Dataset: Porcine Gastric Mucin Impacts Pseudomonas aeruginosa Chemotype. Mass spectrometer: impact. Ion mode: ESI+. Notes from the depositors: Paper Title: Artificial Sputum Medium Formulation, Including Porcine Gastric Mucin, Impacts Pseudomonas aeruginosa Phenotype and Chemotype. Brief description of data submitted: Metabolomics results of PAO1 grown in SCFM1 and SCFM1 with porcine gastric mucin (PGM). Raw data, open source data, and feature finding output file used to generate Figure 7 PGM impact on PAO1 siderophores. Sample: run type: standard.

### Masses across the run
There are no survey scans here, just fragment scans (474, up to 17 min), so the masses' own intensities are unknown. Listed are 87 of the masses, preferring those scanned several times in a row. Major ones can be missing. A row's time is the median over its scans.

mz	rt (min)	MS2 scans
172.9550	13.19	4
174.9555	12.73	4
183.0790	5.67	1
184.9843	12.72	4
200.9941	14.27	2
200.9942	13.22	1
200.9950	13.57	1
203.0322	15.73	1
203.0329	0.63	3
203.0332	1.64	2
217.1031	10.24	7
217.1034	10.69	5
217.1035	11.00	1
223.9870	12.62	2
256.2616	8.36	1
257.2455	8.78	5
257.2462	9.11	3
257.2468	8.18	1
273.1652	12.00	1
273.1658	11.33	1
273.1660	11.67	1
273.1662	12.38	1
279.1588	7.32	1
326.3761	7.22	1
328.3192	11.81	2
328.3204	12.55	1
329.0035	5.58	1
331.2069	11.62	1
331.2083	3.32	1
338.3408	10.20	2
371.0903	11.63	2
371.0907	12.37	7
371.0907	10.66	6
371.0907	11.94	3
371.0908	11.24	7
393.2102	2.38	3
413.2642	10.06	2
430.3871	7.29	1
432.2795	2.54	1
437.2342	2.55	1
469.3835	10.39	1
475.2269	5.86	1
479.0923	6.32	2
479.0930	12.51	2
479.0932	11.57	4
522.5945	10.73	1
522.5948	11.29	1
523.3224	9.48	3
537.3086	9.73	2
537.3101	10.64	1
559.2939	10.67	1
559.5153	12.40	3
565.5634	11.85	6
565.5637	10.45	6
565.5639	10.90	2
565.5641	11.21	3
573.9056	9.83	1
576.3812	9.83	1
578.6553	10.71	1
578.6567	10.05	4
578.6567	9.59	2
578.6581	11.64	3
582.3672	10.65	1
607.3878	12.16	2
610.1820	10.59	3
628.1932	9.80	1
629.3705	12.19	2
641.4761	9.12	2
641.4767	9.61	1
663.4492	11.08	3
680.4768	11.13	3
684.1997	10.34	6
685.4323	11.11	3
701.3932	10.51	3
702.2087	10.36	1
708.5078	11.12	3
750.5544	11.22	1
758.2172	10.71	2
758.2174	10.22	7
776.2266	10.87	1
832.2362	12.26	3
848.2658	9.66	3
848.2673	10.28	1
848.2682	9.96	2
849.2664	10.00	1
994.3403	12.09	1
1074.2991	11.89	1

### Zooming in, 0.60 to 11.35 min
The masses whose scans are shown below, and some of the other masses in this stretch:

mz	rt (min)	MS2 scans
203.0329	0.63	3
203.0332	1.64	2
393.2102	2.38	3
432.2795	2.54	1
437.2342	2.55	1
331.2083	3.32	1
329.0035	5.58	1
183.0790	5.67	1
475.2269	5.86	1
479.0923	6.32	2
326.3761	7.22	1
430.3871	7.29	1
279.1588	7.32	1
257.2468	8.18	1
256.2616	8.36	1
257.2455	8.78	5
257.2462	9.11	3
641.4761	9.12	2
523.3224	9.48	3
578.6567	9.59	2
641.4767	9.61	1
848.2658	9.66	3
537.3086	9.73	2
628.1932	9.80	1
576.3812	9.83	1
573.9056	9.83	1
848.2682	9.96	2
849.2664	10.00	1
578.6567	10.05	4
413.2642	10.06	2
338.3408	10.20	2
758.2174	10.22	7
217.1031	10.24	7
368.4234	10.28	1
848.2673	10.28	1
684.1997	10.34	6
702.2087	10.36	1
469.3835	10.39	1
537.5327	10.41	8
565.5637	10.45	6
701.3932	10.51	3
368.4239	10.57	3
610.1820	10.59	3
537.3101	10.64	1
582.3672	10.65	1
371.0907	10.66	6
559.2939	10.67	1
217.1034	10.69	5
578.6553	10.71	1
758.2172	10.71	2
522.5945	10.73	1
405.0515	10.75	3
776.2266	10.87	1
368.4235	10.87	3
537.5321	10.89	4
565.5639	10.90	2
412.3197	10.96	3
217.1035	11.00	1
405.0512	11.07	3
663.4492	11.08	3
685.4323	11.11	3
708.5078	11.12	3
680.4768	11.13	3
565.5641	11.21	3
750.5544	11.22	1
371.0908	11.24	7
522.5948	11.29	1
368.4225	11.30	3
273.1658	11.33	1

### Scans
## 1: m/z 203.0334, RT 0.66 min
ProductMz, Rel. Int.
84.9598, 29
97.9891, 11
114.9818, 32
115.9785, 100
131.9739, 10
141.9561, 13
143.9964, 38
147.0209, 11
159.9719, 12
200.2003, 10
Reads as inorganic or metal-containing ion. A better scan would help confirm this. (p = 0.78)

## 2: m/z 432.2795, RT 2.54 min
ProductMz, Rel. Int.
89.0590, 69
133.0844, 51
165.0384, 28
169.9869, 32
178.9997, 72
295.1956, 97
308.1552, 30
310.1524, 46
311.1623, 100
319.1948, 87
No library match. No confident formula.

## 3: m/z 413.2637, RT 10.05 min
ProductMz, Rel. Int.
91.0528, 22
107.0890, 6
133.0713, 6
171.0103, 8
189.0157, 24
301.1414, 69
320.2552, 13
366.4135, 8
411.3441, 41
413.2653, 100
Likely formula C24H38O4 ([M+Na]+, ion C24H38NaO4+). (p = 0.78).
Chance of each structure for C24H38O4 [M+Na]+:
Dioctyl Phthalate, CCCCCCCCOC(=O)c1ccccc1C(=O)OCCCCCCCC: 26%
Diisooctyl phthalate, CC(C)CCCCCOC(=O)c1ccccc1C(=O)OCCCCCC(C)C: 8%
none of these: 66%
Peak formulas, by exact mass:
m/z 413.2653 C24H38NaO4+ precursor
m/z 301.1414 C16H22NaO4+ (C8H16 lost)
m/z 189.0157 C8H6NaO4+
m/z 91.0528 C7H7+

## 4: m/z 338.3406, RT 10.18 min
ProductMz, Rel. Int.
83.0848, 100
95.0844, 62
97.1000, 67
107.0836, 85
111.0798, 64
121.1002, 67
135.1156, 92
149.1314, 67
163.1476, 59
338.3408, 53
Likely formula C22H43NO ([M+H]+, ion C22H44NO+). (p = 0.93). Likely class: Fatty Acyls.
Peak formulas, by exact mass:
m/z 338.3408 C22H44NO+ precursor
m/z 163.1476 C12H19+
m/z 149.1314 C11H17+
m/z 135.1156 C10H15+
m/z 121.1002 C9H13+
m/z 111.0798 C7H11O+
m/z 97.1000 C7H13+
m/z 95.0844 C7H11+
m/z 83.0848 C6H11+

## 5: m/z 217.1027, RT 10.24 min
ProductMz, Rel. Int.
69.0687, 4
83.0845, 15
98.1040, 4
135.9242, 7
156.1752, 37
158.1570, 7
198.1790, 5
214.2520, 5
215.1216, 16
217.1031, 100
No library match. No confident formula.

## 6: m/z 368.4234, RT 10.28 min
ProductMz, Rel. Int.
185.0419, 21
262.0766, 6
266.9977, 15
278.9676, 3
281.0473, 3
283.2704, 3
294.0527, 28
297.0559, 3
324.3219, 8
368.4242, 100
Tentative composition C25H54N+. A better scan would help confirm this.

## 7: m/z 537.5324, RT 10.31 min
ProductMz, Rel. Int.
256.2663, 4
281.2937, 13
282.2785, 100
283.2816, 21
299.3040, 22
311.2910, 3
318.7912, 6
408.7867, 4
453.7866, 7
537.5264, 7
[M+H]+ of C34H68N2O2; a weak lead is N-[2-(hexadecanoylamino)ethyl]hexadecanamide, CCCCCCCCCCCCCCCC(=O)NCCNC(=O)CCCCCCCCCCCCCCC or something close to it. (p = 0.65). Likely class: Fatty Acyls.
Peak formulas, by exact mass:
m/z 299.3040 C18H39N2O+
m/z 282.2785 C18H36NO+
m/z 281.2937 C18H37N2+

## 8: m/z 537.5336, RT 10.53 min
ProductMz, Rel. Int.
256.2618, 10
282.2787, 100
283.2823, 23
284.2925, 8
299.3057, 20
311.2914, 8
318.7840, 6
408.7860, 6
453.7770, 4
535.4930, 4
[M+H]+ of C34H68N2O2; a weak lead is N-[2-(hexadecanoylamino)ethyl]hexadecanamide, CCCCCCCCCCCCCCCC(=O)NCCNC(=O)CCCCCCCCCCCCCCC or something close to it. (p = 0.51).
Chance of each structure for C34H68N2O2 [M+H]+:
N-[2-(hexadecanoylamino)ethyl]hexadecanamide, CCCCCCCCCCCCCCCC(=O)NCCNC(=O)CCCCCCCCCCCCCCC: 37%
none of these: 63%
Peak formulas, by exact mass:
m/z 311.2914 C20H39O2+
m/z 299.3057 C18H39N2O+
m/z 284.2925 C18H38NO+
m/z 282.2787 C18H36NO+
m/z 256.2618 C16H34NO+

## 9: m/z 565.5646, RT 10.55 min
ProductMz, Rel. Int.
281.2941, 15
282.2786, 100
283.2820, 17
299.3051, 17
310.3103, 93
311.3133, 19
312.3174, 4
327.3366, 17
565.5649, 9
Likely N-[2-(hexadecanoylamino)ethyl]octadecanamide, CCCCCCCCCCCCCCCCCC(=O)NCCNC(=O)CCCCCCCCCCCCCCC or a close isomer (C36H72N2O2, [M+H]+). (p = 0.73). Likely class: Fatty Acyls.
Peak formulas, by exact mass:
m/z 565.5649 C36H73N2O2+ precursor
m/z 327.3366 C20H43N2O+
m/z 310.3103 C20H40NO+
m/z 299.3051 C18H39N2O+
m/z 282.2786 C18H36NO+
m/z 281.2941 C18H37N2+

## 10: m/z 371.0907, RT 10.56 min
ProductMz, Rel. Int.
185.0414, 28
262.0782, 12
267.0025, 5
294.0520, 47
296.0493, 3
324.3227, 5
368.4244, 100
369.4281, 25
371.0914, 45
Tentative composition C24H19S2+.

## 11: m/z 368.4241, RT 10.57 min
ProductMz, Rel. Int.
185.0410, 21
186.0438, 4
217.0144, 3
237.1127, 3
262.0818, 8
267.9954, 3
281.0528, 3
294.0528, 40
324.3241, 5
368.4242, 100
Tentative composition C25H54N+. A better scan would help confirm this.

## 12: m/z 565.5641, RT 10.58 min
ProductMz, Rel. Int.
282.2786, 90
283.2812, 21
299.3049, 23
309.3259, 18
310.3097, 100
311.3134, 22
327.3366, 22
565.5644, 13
Likely N-[2-(hexadecanoylamino)ethyl]octadecanamide, CCCCCCCCCCCCCCCCCC(=O)NCCNC(=O)CCCCCCCCCCCCCCC or a close isomer (C36H72N2O2, [M+H]+). (p = 0.73). Likely class: Fatty Acyls.
Peak formulas, by exact mass:
m/z 565.5644 C36H73N2O2+ precursor
m/z 327.3366 C20H43N2O+
m/z 310.3097 C20H40NO+
m/z 309.3259 C20H41N2+
m/z 299.3049 C18H39N2O+
m/z 282.2786 C18H36NO+

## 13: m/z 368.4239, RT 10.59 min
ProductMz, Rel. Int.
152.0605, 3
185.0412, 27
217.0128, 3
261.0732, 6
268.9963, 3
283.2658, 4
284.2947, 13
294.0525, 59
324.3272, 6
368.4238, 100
Tentative composition C25H54N+. A better scan would help confirm this.

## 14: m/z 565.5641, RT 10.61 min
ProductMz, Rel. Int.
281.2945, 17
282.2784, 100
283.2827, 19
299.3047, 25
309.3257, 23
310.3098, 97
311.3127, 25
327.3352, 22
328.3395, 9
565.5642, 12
Likely N-[2-(hexadecanoylamino)ethyl]octadecanamide, CCCCCCCCCCCCCCCCCC(=O)NCCNC(=O)CCCCCCCCCCCCCCC or a close isomer (C36H72N2O2, [M+H]+). (p = 0.73). Likely class: Fatty Acyls.
Peak formulas, by exact mass:
m/z 565.5642 C36H73N2O2+ precursor
m/z 327.3352 C20H43N2O+
m/z 310.3098 C20H40NO+
m/z 309.3257 C20H41N2+
m/z 299.3047 C18H39N2O+
m/z 282.2784 C18H36NO+
m/z 281.2945 C18H37N2+

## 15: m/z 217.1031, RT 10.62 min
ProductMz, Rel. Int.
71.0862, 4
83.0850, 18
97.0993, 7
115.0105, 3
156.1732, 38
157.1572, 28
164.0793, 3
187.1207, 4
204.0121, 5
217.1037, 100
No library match. No confident formula.

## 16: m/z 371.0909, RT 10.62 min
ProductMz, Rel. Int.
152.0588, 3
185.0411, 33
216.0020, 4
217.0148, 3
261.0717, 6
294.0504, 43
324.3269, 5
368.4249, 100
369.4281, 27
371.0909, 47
Tentative composition C24H19S2+. Much of the strong signal is not assigned to this ion.

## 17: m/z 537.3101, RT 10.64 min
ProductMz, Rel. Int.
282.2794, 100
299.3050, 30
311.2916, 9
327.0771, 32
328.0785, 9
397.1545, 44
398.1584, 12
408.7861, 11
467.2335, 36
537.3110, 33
Tentative composition C33H46O4P+. Much of the strong signal is not assigned to this ion.

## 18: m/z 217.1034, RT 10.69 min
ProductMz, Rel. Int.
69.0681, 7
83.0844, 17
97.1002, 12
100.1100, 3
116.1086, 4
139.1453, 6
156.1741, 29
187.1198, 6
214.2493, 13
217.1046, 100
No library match. No confident formula.

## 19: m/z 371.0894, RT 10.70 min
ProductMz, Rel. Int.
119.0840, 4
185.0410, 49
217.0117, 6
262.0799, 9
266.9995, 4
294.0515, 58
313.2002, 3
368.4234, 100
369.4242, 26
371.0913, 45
Tentative composition C24H19S2+.

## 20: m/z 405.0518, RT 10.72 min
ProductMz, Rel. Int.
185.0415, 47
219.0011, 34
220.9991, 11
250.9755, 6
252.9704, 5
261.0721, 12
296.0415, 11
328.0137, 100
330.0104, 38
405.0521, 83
Likely formula C24H18ClS2 ([M]+, ion C24H18ClS2+). (p = 0.88).
Chance of each structure for C24H18ClS2 [M]+:
Clc1ccc(Sc2ccc([S+](c3ccccc3)c3ccccc3)cc2)cc1 (in silico): 18%
(4-chlorophenyl)-phenyl-(4-phenylsulfanylphenyl)sulfanium, Clc1ccc([S+](c2ccccc2)c2ccc(Sc3ccccc3)cc2)cc1: 8%
none of these: 74%
Peak formulas, by exact mass:
m/z 405.0521 C24H18ClS2+ precursor
m/z 328.0137 C18H13ClS2+•
m/z 296.0415 C18H13ClS+•
m/z 261.0721 C18H13S+ (C6H5ClS lost)
m/z 250.9755 C12H8ClS2+ (C12H10 lost)
m/z 219.0011 C12H8ClS+ (C12H10S lost)
m/z 185.0415 C12H9S+

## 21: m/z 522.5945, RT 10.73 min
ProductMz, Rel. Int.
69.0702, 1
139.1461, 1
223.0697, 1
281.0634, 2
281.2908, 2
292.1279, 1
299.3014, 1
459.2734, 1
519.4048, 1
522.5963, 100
Tentative composition C36H76N+. A better scan would help confirm this.

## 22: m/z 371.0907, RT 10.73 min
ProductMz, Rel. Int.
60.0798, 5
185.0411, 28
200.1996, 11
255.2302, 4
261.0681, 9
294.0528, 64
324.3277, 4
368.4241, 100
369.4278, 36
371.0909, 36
Tentative composition C24H19S2+. Much of the strong signal is not assigned to this ion.

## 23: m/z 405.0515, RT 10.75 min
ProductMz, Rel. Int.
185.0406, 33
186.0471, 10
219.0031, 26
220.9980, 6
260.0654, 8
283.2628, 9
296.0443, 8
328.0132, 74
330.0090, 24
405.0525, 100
Likely formula C24H18ClS2 ([M]+, ion C24H18ClS2+). (p = 0.87).
Chance of each structure for C24H18ClS2 [M]+:
Clc1ccc(Sc2ccc([S+](c3ccccc3)c3ccccc3)cc2)cc1 (in silico): 18%
(4-chlorophenyl)-phenyl-(4-phenylsulfanylphenyl)sulfanium, Clc1ccc([S+](c2ccccc2)c2ccc(Sc3ccccc3)cc2)cc1: 8%
none of these: 74%
Peak formulas, by exact mass:
m/z 405.0525 C24H18ClS2+ precursor
m/z 328.0132 C18H13ClS2+•
m/z 260.0654 C18H12S+•
m/z 219.0031 C12H8ClS+ (C12H10S lost)
m/z 185.0406 C12H9S+

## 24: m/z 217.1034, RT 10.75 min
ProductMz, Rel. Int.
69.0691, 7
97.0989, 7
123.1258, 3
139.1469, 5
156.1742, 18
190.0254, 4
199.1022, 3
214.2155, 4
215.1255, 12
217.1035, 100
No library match. No confident formula.

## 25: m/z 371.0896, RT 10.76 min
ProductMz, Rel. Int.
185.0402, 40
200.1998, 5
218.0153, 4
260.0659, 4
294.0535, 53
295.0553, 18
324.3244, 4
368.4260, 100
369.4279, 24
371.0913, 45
Tentative composition C24H19S2+.

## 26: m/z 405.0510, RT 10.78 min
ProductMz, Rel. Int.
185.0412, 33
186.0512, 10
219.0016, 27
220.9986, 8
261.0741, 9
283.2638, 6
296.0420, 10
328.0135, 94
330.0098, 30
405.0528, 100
Likely formula C24H18ClS2 ([M]+, ion C24H18ClS2+). (p = 0.88).
Chance of each structure for C24H18ClS2 [M]+:
Clc1ccc(Sc2ccc([S+](c3ccccc3)c3ccccc3)cc2)cc1 (in silico): 18%
(4-chlorophenyl)-phenyl-(4-phenylsulfanylphenyl)sulfanium, Clc1ccc([S+](c2ccccc2)c2ccc(Sc3ccccc3)cc2)cc1: 8%
none of these: 74%
Peak formulas, by exact mass:
m/z 405.0528 C24H18ClS2+ precursor
m/z 328.0135 C18H13ClS2+•
m/z 296.0420 C18H13ClS+•
m/z 219.0016 C12H8ClS+ (C12H10S lost)
m/z 185.0412 C12H9S+

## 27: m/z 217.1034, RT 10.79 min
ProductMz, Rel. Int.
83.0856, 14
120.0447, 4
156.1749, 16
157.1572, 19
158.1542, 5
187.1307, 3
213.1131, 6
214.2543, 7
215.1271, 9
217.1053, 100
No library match. No confident formula.

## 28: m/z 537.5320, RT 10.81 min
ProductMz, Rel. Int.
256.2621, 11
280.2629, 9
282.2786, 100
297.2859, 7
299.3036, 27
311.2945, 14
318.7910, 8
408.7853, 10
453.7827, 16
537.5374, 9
Tentative composition C34H69N2O2+. (p = 0.56).
Chance of each structure for C34H68N2O2 [M+H]+:
N-[2-(hexadecanoylamino)ethyl]hexadecanamide, CCCCCCCCCCCCCCCC(=O)NCCNC(=O)CCCCCCCCCCCCCCC: 39%
none of these: 61%
Peak formulas, by exact mass:
m/z 537.5374 C34H69N2O2+ precursor
m/z 311.2945 C20H39O2+
m/z 299.3036 C18H39N2O+
m/z 282.2786 C18H36NO+
m/z 280.2629 C18H34NO+
m/z 256.2621 C16H34NO+

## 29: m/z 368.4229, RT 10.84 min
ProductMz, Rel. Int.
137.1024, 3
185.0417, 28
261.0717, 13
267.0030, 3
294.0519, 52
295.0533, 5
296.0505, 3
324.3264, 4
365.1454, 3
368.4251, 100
Tentative composition C25H54N+. A better scan would help confirm this.

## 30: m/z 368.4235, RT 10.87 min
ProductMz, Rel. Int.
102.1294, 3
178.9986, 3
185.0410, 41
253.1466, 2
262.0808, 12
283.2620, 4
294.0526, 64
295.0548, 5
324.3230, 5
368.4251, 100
Tentative composition C25H54N+. A better scan would help confirm this. Much of the strong signal is not assigned to this ion.

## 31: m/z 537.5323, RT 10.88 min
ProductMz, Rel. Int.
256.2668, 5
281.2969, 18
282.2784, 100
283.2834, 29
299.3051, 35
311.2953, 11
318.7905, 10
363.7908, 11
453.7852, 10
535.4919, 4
[M+H]+ of C34H68N2O2; a weak lead is N-[2-(hexadecanoylamino)ethyl]hexadecanamide, CCCCCCCCCCCCCCCC(=O)NCCNC(=O)CCCCCCCCCCCCCCC or something close to it. (p = 0.50). Likely class: Fatty Acyls.
Chance of each structure for C34H68N2O2 [M+H]+:
N-[2-(hexadecanoylamino)ethyl]hexadecanamide, CCCCCCCCCCCCCCCC(=O)NCCNC(=O)CCCCCCCCCCCCCCC: 37%
none of these: 63%
Peak formulas, by exact mass:
m/z 299.3051 C18H39N2O+
m/z 282.2784 C18H36NO+

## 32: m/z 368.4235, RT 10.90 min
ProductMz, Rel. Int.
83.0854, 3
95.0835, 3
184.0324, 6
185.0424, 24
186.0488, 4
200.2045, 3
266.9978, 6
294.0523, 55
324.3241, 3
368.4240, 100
Tentative composition C25H54N+. A better scan would help confirm this.

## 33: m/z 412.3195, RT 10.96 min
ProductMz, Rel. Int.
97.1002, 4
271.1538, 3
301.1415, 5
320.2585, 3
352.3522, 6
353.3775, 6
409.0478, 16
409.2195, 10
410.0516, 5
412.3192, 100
Tentative composition C27H42NO2+. A better scan would help confirm this.

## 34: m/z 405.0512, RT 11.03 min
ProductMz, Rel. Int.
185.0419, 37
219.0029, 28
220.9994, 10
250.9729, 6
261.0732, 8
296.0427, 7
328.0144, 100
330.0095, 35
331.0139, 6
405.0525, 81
Likely formula C24H18ClS2 ([M]+, ion C24H18ClS2+). (p = 0.88).
Chance of each structure for C24H18ClS2 [M]+:
Clc1ccc(Sc2ccc([S+](c3ccccc3)c3ccccc3)cc2)cc1 (in silico): 18%
(4-chlorophenyl)-phenyl-(4-phenylsulfanylphenyl)sulfanium, Clc1ccc([S+](c2ccccc2)c2ccc(Sc3ccccc3)cc2)cc1: 8%
none of these: 74%
Peak formulas, by exact mass:
m/z 405.0525 C24H18ClS2+ precursor
m/z 328.0144 C18H13ClS2+•
m/z 261.0732 C18H13S+ (C6H5ClS lost)
m/z 250.9729 C12H8ClS2+ (C12H10 lost)
m/z 219.0029 C12H8ClS+ (C12H10S lost)
m/z 185.0419 C12H9S+

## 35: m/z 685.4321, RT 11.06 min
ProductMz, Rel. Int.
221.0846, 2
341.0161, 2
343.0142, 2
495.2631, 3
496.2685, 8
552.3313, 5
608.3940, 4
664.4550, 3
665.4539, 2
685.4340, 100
[M+Na]+ of C42H63O4P, probably Tris(2,4-di-tert-butylphenyl)phosphate, CC(C)(C)c1ccc(OP(=O)(Oc2ccc(C(C)(C)C)cc2C(C)(C)C)Oc2ccc(C(C)(C)C)cc2C(C)(C)C)c(C(C)(C)C)c1. (p = 0.74) Likely class: Organic phosphoric acids and derivatives. Another ion of the same compound would help confirm this.

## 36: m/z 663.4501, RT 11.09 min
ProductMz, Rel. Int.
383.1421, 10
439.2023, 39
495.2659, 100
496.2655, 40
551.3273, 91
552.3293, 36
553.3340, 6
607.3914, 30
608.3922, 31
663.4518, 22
Elutes with scan 35, and the two masses fit one molecule, C42H63O4P, as [M+Na]+ there and [M+H]+ here. [M+H]+, C42H63O4P, C(C)(C)(C)c1ccc(OP(=O)(Oc2ccc(C(C)(C)C)cc2C(C)(C)C)Oc2ccc(C(C)(C)C)cc2C(C)(C)C)c(C(C)(C)C)c1, Tris(2,4-di-tert-butylphenyl)phosphate [level 2]. Compound class: Organic acids and derivatives > Organic phosphoric acids and derivatives.
Peak formulas, by exact mass:
m/z 663.4518 C42H64O4P+ precursor
m/z 608.3922 C38H57O4P+•
m/z 607.3914 C38H56O4P+ (C4H8 lost)
m/z 551.3273 C34H48O4P+ (C8H16 lost)
m/z 495.2659 C30H40O4P+ (C12H24 lost)
m/z 439.2023 C26H32O4P+

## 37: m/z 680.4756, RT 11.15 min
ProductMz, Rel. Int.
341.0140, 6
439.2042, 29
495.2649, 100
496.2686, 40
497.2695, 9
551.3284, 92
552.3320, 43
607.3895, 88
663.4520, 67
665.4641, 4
Appears at about the same time as scan 35, and the two masses fit one molecule, C42H63O4P, as [M+Na]+ there and [M+NH4]+ here. Tentatively Tris(2,4-di-tert-butylphenyl)phosphate, CC(C)(C)c1ccc(OP(=O)(Oc2ccc(C(C)(C)C)cc2C(C)(C)C)Oc2ccc(C(C)(C)C)cc2C(C)(C)C)c(C(C)(C)C)c1 (C42H63O4P, [M+NH4]+). (p = 0.69). Likely class: Organic phosphoric acids and derivatives.
Chance of each structure for C42H63O4P [M+NH4]+:
Tris(2,4-di-tert-butylphenyl)phosphate, CC(C)(C)c1ccc(OP(=O)(Oc2ccc(C(C)(C)C)cc2C(C)(C)C)Oc2ccc(C(C)(C)C)cc2C(C)(C)C)c(C(C)(C)C)c1: 69%
tris(3,5-ditert-butylphenyl) phosphate, CC(C)(C)c1cc(OP(=O)(Oc2cc(C(C)(C)C)cc(C(C)(C)C)c2)Oc2cc(C(C)(C)C)cc(C(C)(C)C)c2)cc(C(C)(C)C)c1: 4%
none of these: 27%
Peak formulas, by exact mass:
m/z 663.4520 C42H64O4P+ (NH3 lost)
m/z 607.3895 C38H56O4P+ (C4H11N lost)
m/z 551.3284 C34H48O4P+ (C8H19N lost)
m/z 495.2649 C30H40O4P+ (C12H27N lost)
m/z 439.2042 C26H32O4P+

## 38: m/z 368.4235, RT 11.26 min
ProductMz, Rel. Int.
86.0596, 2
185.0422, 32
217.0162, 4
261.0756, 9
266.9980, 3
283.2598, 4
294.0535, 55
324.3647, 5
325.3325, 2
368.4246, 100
Tentative composition C25H54N+. A better scan would help confirm this.

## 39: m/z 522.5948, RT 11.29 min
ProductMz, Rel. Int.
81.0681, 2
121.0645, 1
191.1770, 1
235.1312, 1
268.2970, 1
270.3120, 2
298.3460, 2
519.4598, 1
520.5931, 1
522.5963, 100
Tentative composition C36H76N+.

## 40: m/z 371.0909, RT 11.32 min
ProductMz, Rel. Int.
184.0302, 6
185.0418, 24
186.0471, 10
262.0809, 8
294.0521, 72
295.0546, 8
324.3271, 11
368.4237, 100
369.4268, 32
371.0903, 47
Tentative composition C24H19S2+.

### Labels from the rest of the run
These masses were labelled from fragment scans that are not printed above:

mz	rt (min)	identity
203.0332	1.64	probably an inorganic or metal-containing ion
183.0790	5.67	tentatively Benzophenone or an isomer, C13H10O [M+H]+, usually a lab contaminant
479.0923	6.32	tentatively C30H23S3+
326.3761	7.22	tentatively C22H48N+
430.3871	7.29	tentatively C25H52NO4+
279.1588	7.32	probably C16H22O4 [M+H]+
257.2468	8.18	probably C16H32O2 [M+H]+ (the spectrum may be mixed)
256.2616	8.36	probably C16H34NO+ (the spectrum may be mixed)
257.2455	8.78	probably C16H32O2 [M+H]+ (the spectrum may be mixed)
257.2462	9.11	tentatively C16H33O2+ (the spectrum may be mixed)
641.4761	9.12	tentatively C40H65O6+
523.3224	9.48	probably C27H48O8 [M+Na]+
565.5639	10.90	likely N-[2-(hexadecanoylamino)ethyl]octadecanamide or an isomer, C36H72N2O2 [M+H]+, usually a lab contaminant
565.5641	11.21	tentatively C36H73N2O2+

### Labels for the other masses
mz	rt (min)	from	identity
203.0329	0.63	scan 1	probably an inorganic or metal-containing ion
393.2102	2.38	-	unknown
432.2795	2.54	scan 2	unknown
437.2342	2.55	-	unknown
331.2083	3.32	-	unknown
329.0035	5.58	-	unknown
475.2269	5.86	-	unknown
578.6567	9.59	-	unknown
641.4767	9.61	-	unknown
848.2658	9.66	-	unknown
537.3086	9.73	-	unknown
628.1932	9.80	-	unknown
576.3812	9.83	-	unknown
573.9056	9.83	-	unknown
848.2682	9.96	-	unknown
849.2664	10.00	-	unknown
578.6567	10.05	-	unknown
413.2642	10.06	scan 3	probably C24H38O4 [M+Na]+
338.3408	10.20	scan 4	probably C22H43NO [M+H]+
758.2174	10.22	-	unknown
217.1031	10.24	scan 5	unknown
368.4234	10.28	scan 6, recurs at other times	tentatively C25H54N+ (perhaps background, or a peak's tail)
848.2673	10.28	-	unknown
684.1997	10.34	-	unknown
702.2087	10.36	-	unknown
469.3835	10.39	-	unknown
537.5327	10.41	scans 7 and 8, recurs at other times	tentatively N-[2-(hexadecanoylamino)ethyl]hexadecanamide or an isomer, C34H68N2O2 [M+H]+, usually a lab contaminant (perhaps background, or a peak's tail)
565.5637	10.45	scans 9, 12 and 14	likely N-[2-(hexadecanoylamino)ethyl]octadecanamide or an isomer, C36H72N2O2 [M+H]+, usually a lab contaminant
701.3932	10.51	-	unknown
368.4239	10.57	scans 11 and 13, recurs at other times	tentatively C25H54N+ (perhaps background, or a peak's tail)
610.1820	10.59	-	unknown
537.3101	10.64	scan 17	tentatively C33H46O4P+ (the spectrum may be mixed)
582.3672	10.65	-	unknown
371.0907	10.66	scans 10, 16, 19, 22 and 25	tentatively C24H19S2+
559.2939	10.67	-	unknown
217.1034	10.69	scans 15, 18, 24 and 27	unknown
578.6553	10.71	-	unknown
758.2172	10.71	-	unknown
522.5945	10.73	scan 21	tentatively C36H76N+
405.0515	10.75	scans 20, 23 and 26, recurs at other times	probably C24H18ClS2 [M]+ (perhaps background, or a peak's tail)
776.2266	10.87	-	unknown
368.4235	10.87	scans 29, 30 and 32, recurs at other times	tentatively C25H54N+ (perhaps background, or a peak's tail)
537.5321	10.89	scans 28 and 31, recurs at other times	tentatively N-[2-(hexadecanoylamino)ethyl]hexadecanamide or an isomer, C34H68N2O2 [M+H]+, usually a lab contaminant (perhaps background, or a peak's tail)
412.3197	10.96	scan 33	tentatively C27H42NO2+
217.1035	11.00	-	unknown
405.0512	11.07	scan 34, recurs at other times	probably C24H18ClS2 [M]+ (perhaps background, or a peak's tail)
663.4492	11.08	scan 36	putatively Tris(2,4-di-tert-butylphenyl)phosphate, C42H63O4P [M+H]+, usually a lab contaminant
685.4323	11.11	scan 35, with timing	probably [M+Na]+ of the molecule that gives 663.4492 (putatively Tris(2,4-di-tert-butylphenyl)phosphate), usually a lab contaminant
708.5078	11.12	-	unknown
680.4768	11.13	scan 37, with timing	probably [M+NH4]+ of the molecule that gives 663.4492 (putatively Tris(2,4-di-tert-butylphenyl)phosphate), usually a lab contaminant
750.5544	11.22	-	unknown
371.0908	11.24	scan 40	tentatively C24H19S2+
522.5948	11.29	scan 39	tentatively C36H76N+
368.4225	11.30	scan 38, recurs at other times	tentatively C25H54N+ (perhaps background, or a peak's tail)
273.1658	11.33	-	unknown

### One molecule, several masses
- At 11.08 min, 3 masses probably come from one molecule, putatively Tris(2,4-di-tert-butylphenyl)phosphate (C42H63O4P), usually a lab contaminant: 663.4492 [M+H]+, 685.4323 [M+Na]+ and 680.4768 [M+NH4]+.